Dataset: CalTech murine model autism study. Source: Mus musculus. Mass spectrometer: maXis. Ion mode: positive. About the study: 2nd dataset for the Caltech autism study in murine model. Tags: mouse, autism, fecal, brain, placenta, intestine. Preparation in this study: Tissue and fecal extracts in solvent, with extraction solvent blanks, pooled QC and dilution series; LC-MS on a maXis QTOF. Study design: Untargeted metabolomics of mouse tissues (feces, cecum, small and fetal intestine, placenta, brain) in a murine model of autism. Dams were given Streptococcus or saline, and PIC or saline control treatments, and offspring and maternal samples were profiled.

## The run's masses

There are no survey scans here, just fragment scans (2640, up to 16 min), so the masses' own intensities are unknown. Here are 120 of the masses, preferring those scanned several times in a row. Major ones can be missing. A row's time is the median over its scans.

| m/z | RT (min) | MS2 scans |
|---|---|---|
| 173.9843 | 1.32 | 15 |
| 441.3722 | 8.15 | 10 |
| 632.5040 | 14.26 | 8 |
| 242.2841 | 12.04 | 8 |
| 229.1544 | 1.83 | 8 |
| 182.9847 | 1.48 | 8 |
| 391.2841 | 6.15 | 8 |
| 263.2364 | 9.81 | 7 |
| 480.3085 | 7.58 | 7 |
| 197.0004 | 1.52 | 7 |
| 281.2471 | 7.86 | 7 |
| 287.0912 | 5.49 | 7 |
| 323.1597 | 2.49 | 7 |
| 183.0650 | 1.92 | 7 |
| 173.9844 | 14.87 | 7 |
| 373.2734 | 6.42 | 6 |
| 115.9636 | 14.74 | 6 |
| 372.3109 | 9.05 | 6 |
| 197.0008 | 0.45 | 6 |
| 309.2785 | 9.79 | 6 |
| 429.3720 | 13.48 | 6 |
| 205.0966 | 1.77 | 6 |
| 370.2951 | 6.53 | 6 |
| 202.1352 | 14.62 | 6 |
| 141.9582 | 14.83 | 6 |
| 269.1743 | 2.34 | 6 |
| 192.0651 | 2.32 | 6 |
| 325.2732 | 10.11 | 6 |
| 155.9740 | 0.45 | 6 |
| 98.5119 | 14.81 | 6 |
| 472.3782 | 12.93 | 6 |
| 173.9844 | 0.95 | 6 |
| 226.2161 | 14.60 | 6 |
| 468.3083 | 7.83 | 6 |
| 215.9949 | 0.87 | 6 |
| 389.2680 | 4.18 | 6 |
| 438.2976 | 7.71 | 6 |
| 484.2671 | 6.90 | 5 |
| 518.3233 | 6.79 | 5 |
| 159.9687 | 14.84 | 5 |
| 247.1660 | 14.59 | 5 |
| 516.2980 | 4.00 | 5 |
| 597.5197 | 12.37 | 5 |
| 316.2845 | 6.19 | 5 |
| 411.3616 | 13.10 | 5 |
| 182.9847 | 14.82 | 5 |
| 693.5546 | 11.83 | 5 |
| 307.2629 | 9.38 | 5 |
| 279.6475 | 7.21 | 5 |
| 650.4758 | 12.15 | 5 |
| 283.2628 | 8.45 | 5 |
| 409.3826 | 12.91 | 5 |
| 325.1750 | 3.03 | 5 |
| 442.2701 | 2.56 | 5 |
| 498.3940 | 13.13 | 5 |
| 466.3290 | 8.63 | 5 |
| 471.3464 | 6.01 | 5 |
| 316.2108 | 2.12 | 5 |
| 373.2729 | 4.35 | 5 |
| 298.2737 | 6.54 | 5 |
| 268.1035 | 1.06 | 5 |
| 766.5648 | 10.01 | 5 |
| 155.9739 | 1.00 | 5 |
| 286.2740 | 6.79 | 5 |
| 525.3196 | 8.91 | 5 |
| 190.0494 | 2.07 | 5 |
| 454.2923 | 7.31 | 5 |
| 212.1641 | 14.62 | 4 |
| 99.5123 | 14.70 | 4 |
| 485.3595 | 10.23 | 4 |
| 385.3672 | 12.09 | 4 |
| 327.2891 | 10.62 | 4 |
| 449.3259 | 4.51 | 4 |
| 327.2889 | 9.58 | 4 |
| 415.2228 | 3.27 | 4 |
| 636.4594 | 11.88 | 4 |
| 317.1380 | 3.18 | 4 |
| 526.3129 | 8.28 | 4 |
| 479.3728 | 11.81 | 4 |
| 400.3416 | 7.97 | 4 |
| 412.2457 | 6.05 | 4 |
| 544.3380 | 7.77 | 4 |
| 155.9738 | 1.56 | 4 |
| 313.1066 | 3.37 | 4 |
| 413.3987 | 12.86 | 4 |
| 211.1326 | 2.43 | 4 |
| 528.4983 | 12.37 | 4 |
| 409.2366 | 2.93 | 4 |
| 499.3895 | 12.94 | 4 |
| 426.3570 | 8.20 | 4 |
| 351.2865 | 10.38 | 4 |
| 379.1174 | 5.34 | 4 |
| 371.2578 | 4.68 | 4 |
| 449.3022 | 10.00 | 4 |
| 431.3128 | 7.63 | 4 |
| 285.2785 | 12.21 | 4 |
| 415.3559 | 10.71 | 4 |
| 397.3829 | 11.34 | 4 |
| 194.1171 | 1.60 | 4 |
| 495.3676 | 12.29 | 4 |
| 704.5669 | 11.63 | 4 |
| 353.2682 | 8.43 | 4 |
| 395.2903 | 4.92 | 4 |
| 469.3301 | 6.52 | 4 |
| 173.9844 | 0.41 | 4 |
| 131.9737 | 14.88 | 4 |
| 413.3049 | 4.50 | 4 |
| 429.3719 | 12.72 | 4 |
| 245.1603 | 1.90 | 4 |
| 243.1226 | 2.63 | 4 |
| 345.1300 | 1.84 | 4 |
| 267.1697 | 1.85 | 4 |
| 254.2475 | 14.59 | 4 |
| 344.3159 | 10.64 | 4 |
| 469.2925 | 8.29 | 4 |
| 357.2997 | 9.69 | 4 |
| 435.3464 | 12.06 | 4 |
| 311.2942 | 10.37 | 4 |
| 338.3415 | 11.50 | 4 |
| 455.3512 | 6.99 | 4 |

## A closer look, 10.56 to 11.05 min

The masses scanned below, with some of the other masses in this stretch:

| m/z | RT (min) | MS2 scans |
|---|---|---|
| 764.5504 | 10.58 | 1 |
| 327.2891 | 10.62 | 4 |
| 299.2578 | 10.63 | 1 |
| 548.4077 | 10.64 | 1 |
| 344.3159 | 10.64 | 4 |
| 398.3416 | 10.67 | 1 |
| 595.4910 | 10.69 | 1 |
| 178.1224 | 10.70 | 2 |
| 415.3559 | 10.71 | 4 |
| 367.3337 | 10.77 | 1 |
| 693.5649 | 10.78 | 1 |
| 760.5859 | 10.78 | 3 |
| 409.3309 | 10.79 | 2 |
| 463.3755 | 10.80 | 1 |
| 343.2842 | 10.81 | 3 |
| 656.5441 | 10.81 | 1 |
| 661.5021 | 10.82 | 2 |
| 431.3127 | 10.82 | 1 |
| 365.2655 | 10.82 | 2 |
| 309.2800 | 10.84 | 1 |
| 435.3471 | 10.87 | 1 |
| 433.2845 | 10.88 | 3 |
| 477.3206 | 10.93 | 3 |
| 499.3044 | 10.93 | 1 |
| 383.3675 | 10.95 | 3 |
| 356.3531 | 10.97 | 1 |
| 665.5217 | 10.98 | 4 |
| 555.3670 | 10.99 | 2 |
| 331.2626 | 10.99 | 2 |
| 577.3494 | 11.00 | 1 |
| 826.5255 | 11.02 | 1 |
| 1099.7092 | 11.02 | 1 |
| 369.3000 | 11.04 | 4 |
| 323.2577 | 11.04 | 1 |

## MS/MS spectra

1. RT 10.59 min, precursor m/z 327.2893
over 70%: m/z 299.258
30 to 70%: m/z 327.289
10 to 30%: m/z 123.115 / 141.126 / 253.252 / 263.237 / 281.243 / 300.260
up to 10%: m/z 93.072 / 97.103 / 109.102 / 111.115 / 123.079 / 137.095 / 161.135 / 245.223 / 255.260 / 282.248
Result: Best ion formula, uncertain: C20H39O3+. A better scan would help confirm this.
Assigned peaks:
- 327.289 = C20H39O3+ precursor
- 299.258 = C18H35O3+
- 263.237 = C18H31O+
- 253.252 = C17H33O+
- 141.126 = C9H17O+
- 137.095 = C9H13O+
- 123.079 = C8H11O+
Ranked candidates for C20H38O3 [M+H]+:
- ethyl 3-oxooctadecanoate, CCCCCCCCCCCCCCCC(=O)CC(=O)OCC 4%
- ethyl 10-oxooctadecanoate, CCCCCCCCC(=O)CCCCCCCCC(=O)OCC 3%
- ethyl 8-(3-octyloxiran-2-yl)octanoate, CCCCCCCCC1OC1CCCCCCCC(=O)OCC 3%
- other 90%

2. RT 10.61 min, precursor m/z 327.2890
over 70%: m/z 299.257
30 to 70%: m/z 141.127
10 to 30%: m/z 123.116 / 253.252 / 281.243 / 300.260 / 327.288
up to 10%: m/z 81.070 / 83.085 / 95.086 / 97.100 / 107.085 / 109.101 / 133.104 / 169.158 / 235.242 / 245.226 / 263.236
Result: C20H39O3+; most likely C20H38O3 as [M+H]+. No structure assigned.
Assigned peaks:
- 327.288 = C20H39O3+ precursor
- 299.257 = C18H35O3+
- 263.236 = C18H31O+
- 253.252 = C17H33O+
- 245.226 = C18H29+
- 235.242 = C17H31+
- 169.158 = C11H21O+
- 141.127 = C9H17O+
- 123.116 = C9H15+
- 109.101 = C8H13+
- 107.085 = C8H11+
- 97.100 = C7H13+
- 95.086 = C7H11+
- 83.085 = C6H11+
- 81.070 = C6H9+
Ranked candidates for C20H38O3 [M+H]+:
- ethyl 10-oxooctadecanoate, CCCCCCCCC(=O)CCCCCCCCC(=O)OCC 25%
- other 75%

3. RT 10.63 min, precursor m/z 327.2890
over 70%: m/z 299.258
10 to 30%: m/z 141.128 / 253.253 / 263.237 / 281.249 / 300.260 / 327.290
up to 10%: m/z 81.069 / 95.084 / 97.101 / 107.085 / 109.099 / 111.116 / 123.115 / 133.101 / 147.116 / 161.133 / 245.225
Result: C20H39O3+; most likely C20H38O3 as [M+H]+. No structure assigned.

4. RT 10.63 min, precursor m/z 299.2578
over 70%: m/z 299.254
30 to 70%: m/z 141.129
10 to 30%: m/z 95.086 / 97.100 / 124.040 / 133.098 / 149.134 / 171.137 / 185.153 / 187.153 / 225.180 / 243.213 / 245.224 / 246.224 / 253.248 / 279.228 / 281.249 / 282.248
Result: No annotation.

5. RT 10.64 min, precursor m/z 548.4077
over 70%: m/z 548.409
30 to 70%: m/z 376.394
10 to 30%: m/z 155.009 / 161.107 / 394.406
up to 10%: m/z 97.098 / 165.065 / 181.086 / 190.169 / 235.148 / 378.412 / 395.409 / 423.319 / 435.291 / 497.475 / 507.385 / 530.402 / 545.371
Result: Best ion formula, uncertain: C29H59NO6P+. This spectrum alone may not be enough to confirm it.

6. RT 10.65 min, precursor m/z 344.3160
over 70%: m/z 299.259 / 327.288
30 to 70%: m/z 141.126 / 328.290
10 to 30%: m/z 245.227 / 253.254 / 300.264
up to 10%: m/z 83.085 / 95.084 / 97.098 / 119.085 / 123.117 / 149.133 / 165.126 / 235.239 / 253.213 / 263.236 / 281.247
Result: Elutes with scan 2, and together they fit one molecule, C20H38O3, as [M+H]+ there and [M+NH4]+ here. So this ion is probably C20H42NO3+.

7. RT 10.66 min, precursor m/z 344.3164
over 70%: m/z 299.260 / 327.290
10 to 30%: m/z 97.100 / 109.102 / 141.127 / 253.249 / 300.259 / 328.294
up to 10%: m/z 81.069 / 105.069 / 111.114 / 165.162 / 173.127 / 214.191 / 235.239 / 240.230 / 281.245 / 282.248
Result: Elutes with scan 2, and the two masses fit one molecule, C20H38O3, as [M+H]+ there and [M+NH4]+ here. That would make the ion C20H42NO3+.

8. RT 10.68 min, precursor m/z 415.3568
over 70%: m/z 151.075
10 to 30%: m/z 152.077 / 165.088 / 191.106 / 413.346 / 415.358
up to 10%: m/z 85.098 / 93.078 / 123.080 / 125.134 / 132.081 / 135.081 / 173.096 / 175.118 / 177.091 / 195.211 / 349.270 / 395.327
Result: Best ion formula, uncertain: C28H47O2+. A better scan would help confirm this.
Assigned peaks:
- 415.358 = C28H47O2+ precursor
- 191.106 = C12H15O2+
- 177.091 = C11H13O2+
- 173.096 = C12H13O+
- 151.075 = C9H11O2+
Ranked candidates for C28H46O2 [M+H]+:
- CC(C)=CCCC(C)CCCC(C)CCCC1(C)CCc2cc(O)c(C)c(C)c2O1 23%
- CC(C)=CCCC(C)CCCC(C)CCCC1(C)CCc2c(C)c(O)cc(C)c2O1 11%
- other 66%

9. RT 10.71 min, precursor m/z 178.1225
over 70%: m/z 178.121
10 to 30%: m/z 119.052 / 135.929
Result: Ion formula C11H16NO+; adduct and structure open. A better scan would help confirm this.

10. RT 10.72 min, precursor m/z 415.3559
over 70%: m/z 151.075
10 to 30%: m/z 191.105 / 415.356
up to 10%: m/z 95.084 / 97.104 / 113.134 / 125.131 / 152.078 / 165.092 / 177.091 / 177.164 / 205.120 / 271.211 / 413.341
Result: Best ion formula, uncertain: C28H47O2+. A better scan would help confirm this.
Assigned peaks:
- 415.356 = C28H47O2+ precursor
- 191.105 = C12H15O2+
- 177.091 = C11H13O2+
- 151.075 = C9H11O2+
Ranked candidates for C28H46O2 [M+H]+:
- CC(=CCCC(C)CCCC1(C)CCc2cc(O)c(C)c(C)c2O1)CCCC(C)C 10%
- CC(C)=CCCC(C)CCCC(C)CCCC1(C)CCc2cc(O)c(C)c(C)c2O1 10%
- CC(=CCCC1(C)CCc2cc(O)c(C)c(C)c2O1)CCCC(C)CCCC(C)C 8%
- CC(C)=CCCC(C)CCCC(C)CCCC1(C)CCc2c(C)c(O)cc(C)c2O1 6%
- CC(=CCCC1(C)CCc2c(C)c(O)cc(C)c2O1)CCCC(C)CCCC(C)C 5%
- other 61%

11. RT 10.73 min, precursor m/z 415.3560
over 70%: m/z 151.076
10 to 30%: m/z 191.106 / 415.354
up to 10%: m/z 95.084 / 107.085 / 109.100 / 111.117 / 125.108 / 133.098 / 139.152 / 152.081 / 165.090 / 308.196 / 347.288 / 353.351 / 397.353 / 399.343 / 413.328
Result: C28H47O2+; most likely C28H46O2 as [M+H]+. No structure assigned. Class: Prenol lipids.
Assigned peaks:
- 415.354 = C28H47O2+ precursor
- 191.106 = C12H15O2+
- 165.090 = C10H13O2+
- 151.076 = C9H11O2+
- 111.117 = C8H15+
- 95.084 = C7H11+
Ranked candidates for C28H46O2 [M+H]+:
- CC(=CCCC(C)CCCC1(C)CCc2cc(O)c(C)c(C)c2O1)CCCC(C)C 14%
- CC(C)=CCCC(C)CCCC(C)CCCC1(C)CCc2cc(O)c(C)c(C)c2O1 13%
- CC(=CCCC1(C)CCc2cc(O)c(C)c(C)c2O1)CCCC(C)CCCC(C)C 11%
- CC(C)=CCCC(C)CCCC(C)CCCC1(C)CCc2c(C)c(O)cc(C)c2O1 9%
- CC(=CCCC1(C)CCc2c(C)c(O)cc(C)c2O1)CCCC(C)CCCC(C)C 7%
- other 46%

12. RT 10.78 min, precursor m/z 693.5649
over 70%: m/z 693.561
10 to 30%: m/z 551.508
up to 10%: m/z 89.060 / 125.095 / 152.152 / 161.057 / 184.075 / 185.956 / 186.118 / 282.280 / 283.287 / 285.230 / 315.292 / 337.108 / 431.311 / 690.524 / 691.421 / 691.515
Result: Low-mass fragments fit 125.095 C8H13O+.

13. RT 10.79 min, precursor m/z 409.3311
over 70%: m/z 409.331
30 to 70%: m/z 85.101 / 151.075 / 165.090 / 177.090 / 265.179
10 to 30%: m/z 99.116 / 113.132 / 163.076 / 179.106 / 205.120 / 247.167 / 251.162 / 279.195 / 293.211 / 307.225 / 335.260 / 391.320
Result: Best ion formula, uncertain: C25H45O4+. A better scan would help confirm this.
Assigned peaks:
- 409.331 = C25H45O4+ precursor
- 391.320 = C25H43O3+
- 307.225 = C19H31O3+
- 293.211 = C18H29O3+
- 279.195 = C17H27O3+
- 265.179 = C16H25O3+
- 179.106 = C11H15O2+
- 177.090 = C11H13O2+
- 165.090 = C10H13O2+
- 151.075 = C9H11O2+
- 113.132 = C8H17+
- 99.116 = C7H15+
- 85.101 = C6H13+

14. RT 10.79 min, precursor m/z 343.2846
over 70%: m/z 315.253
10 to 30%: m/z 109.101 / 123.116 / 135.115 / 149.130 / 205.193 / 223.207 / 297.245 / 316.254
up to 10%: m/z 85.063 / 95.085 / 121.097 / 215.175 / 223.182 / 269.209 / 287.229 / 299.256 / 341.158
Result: Losses from the precursor: C2H4 to 315.253. Low-mass fragments fit 123.116 C9H15+, 121.097 C4H13N2O2+, 109.101 C8H13+, 95.085 C7H11+. Tentative formulas, best first: C20H39O4+, score 0.29.

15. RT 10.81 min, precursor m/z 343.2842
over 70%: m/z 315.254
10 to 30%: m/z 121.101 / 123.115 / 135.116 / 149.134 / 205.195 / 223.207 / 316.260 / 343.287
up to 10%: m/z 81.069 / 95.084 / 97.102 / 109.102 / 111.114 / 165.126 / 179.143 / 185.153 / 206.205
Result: Low-mass fragments fit 135.116 C10H15+, 121.101 C9H13+, 81.069 C6H9+.

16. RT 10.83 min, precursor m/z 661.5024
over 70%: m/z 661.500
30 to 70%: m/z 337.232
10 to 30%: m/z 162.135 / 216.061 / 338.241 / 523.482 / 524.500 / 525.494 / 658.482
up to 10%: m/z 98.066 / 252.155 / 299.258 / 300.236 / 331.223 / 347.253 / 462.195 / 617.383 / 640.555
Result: No annotation.

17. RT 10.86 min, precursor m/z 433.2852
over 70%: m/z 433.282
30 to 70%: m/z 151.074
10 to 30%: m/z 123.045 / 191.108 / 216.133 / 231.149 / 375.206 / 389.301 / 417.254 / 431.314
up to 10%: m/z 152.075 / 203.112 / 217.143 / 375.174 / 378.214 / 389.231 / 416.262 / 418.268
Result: Best ion formula, uncertain: C28H37N2O2+. A better scan would help confirm this.

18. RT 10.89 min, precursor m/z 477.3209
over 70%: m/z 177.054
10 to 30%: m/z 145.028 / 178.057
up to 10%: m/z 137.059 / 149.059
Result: Ion formula C28H45O6+; adduct and structure open. Class: Cinnamic acids and derivatives.
Assigned peaks:
- 177.054 = C10H9O3+
- 145.028 = C9H5O2+
- 137.059 = C8H9O2+

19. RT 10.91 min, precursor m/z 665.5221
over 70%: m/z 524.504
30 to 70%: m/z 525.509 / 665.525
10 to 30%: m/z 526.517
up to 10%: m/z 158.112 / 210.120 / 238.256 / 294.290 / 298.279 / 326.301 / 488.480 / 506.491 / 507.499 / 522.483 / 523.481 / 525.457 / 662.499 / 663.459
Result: Best ion formula, uncertain: C35H74N2O7P+.

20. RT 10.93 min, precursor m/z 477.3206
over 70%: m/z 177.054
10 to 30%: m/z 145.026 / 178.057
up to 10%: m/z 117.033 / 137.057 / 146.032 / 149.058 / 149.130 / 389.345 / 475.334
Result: Ion formula C28H45O6+; adduct and structure open. A better scan would help confirm this.
Assigned peaks:
- 177.054 = C10H9O3+

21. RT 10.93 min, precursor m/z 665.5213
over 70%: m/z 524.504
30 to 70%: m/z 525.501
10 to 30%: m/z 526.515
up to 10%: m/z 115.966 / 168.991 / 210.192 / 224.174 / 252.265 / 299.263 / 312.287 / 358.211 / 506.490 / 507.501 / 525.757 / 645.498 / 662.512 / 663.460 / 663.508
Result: Best ion formula, uncertain: C35H74N2O7P+.

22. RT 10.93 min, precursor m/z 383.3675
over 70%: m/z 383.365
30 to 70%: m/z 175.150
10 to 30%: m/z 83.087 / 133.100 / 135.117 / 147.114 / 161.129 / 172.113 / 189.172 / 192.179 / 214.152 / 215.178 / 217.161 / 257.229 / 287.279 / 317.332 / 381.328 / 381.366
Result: Ion formula C28H47+; adduct and structure open. A better scan would help confirm this. Some main peaks are unassigned, so the spectrum may be mixed.

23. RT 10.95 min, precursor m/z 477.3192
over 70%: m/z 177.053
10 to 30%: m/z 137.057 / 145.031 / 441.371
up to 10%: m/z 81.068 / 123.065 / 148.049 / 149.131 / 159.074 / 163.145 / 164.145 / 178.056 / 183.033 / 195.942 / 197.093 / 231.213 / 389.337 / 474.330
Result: C28H45O6+; most likely C28H44O6 as [M+H]+. No structure assigned. A better scan would help confirm this.
Assigned peaks:
- 177.053 = C10H9O3+
- 149.131 = C11H17+
- 123.065 = C4H11O4+

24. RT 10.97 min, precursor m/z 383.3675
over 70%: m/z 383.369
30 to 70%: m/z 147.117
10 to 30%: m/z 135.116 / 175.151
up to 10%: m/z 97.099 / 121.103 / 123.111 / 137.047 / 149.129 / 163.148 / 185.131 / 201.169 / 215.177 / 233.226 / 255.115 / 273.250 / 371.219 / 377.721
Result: Low-mass fragments fit 163.148 C12H19+, 135.116 C10H15+.

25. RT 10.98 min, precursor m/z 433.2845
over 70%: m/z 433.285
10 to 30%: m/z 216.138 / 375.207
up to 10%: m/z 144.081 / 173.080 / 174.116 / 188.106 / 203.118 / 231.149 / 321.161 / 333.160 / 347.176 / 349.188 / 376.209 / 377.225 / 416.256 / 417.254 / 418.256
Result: Best ion formula, uncertain: C28H37N2O2+. A better scan would help confirm this.

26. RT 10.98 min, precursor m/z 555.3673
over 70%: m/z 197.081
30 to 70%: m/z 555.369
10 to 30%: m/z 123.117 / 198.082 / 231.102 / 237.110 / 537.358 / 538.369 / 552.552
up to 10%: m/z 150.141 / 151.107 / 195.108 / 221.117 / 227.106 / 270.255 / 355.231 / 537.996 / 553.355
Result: Ion formula C34H51O6+; adduct and structure open.
Assigned peaks:
- 555.369 = C34H51O6+ precursor
- 231.102 = C14H15O3+
- 227.106 = C15H15O2+
- 221.117 = C13H17O3+
- 197.081 = C10H13O4+
- 123.117 = C9H15+

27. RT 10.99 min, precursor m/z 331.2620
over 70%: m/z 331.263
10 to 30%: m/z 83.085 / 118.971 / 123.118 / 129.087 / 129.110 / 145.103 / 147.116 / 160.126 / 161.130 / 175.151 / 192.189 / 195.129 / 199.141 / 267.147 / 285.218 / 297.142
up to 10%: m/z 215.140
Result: Ion formula C22H35O2+; adduct and structure open. A better scan would help confirm this.

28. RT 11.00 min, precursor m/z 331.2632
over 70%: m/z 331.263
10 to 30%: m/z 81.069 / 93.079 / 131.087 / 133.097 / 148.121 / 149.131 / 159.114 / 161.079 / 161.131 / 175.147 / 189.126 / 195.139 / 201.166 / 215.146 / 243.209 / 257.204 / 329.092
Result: Ion formula C22H35O2+; adduct and structure open.

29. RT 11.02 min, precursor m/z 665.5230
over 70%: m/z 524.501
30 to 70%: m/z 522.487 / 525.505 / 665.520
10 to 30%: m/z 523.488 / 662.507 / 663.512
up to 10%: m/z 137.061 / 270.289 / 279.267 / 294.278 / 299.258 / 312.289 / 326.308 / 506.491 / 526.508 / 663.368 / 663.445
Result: A weak lead: PE-Cer 33:0;O3, C35H73N2O7P, [M+H]+.
Assigned peaks:
- 665.520 = C35H74N2O7P+ precursor
- 524.501 = C33H66NO3+
- 522.487 = C33H64NO3+
- 506.491 = C33H64NO2+
- 312.289 = C19H38NO2+

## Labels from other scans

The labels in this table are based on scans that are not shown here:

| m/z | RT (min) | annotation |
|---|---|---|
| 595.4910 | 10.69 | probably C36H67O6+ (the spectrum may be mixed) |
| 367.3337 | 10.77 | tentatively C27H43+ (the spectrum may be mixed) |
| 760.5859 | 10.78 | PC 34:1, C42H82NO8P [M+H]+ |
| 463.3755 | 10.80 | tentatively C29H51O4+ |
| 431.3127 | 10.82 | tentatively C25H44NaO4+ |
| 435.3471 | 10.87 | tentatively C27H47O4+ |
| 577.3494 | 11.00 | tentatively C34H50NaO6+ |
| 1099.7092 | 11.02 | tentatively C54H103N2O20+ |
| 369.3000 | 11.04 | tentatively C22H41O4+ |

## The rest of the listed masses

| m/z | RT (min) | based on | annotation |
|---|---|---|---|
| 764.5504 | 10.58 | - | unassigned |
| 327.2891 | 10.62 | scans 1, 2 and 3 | probably C20H38O3 [M+H]+ |
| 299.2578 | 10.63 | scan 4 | unassigned |
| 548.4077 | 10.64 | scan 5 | tentatively C29H59NO6P+ |
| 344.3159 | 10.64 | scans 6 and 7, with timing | probably [M+NH4]+ of the molecule that gives 327.2891 (C20H38O3) |
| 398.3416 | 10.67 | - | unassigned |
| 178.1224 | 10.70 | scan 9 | probably C11H16NO+ |
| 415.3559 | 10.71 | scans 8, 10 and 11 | probably C28H46O2 [M+H]+ |
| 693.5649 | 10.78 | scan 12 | unassigned |
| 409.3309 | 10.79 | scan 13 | tentatively C25H45O4+ |
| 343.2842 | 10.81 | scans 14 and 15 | unassigned |
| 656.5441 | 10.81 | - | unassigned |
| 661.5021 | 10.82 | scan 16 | unassigned |
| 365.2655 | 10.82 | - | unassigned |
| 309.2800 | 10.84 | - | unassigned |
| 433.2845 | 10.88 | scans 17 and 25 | tentatively C28H37N2O2+ |
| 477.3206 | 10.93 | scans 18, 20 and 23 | probably C28H44O6 [M+H]+ |
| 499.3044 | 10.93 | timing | probably [M+Na]+ of the molecule that gives 477.3206 (C28H44O6) |
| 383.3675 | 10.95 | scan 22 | probably C28H47+ (the spectrum may be mixed) |
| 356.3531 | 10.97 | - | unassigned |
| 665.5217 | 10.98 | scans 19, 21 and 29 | tentatively PE-Cer 33:0;O3, C35H73N2O7P [M+H]+ |
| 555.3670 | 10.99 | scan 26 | C34H51O6+ |
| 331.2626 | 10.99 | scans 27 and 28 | probably C22H35O2+ |
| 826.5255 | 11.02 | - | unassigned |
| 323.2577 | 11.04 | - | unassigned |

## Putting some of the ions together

- At 10.62 min, 2 masses probably come from one molecule, C20H38O3: 327.2891 [M+H]+ and 344.3159 [M+NH4]+.
- At 10.93 min, 2 masses probably come from one molecule, C28H44O6: 477.3206 [M+H]+ and 499.3044 [M+Na]+.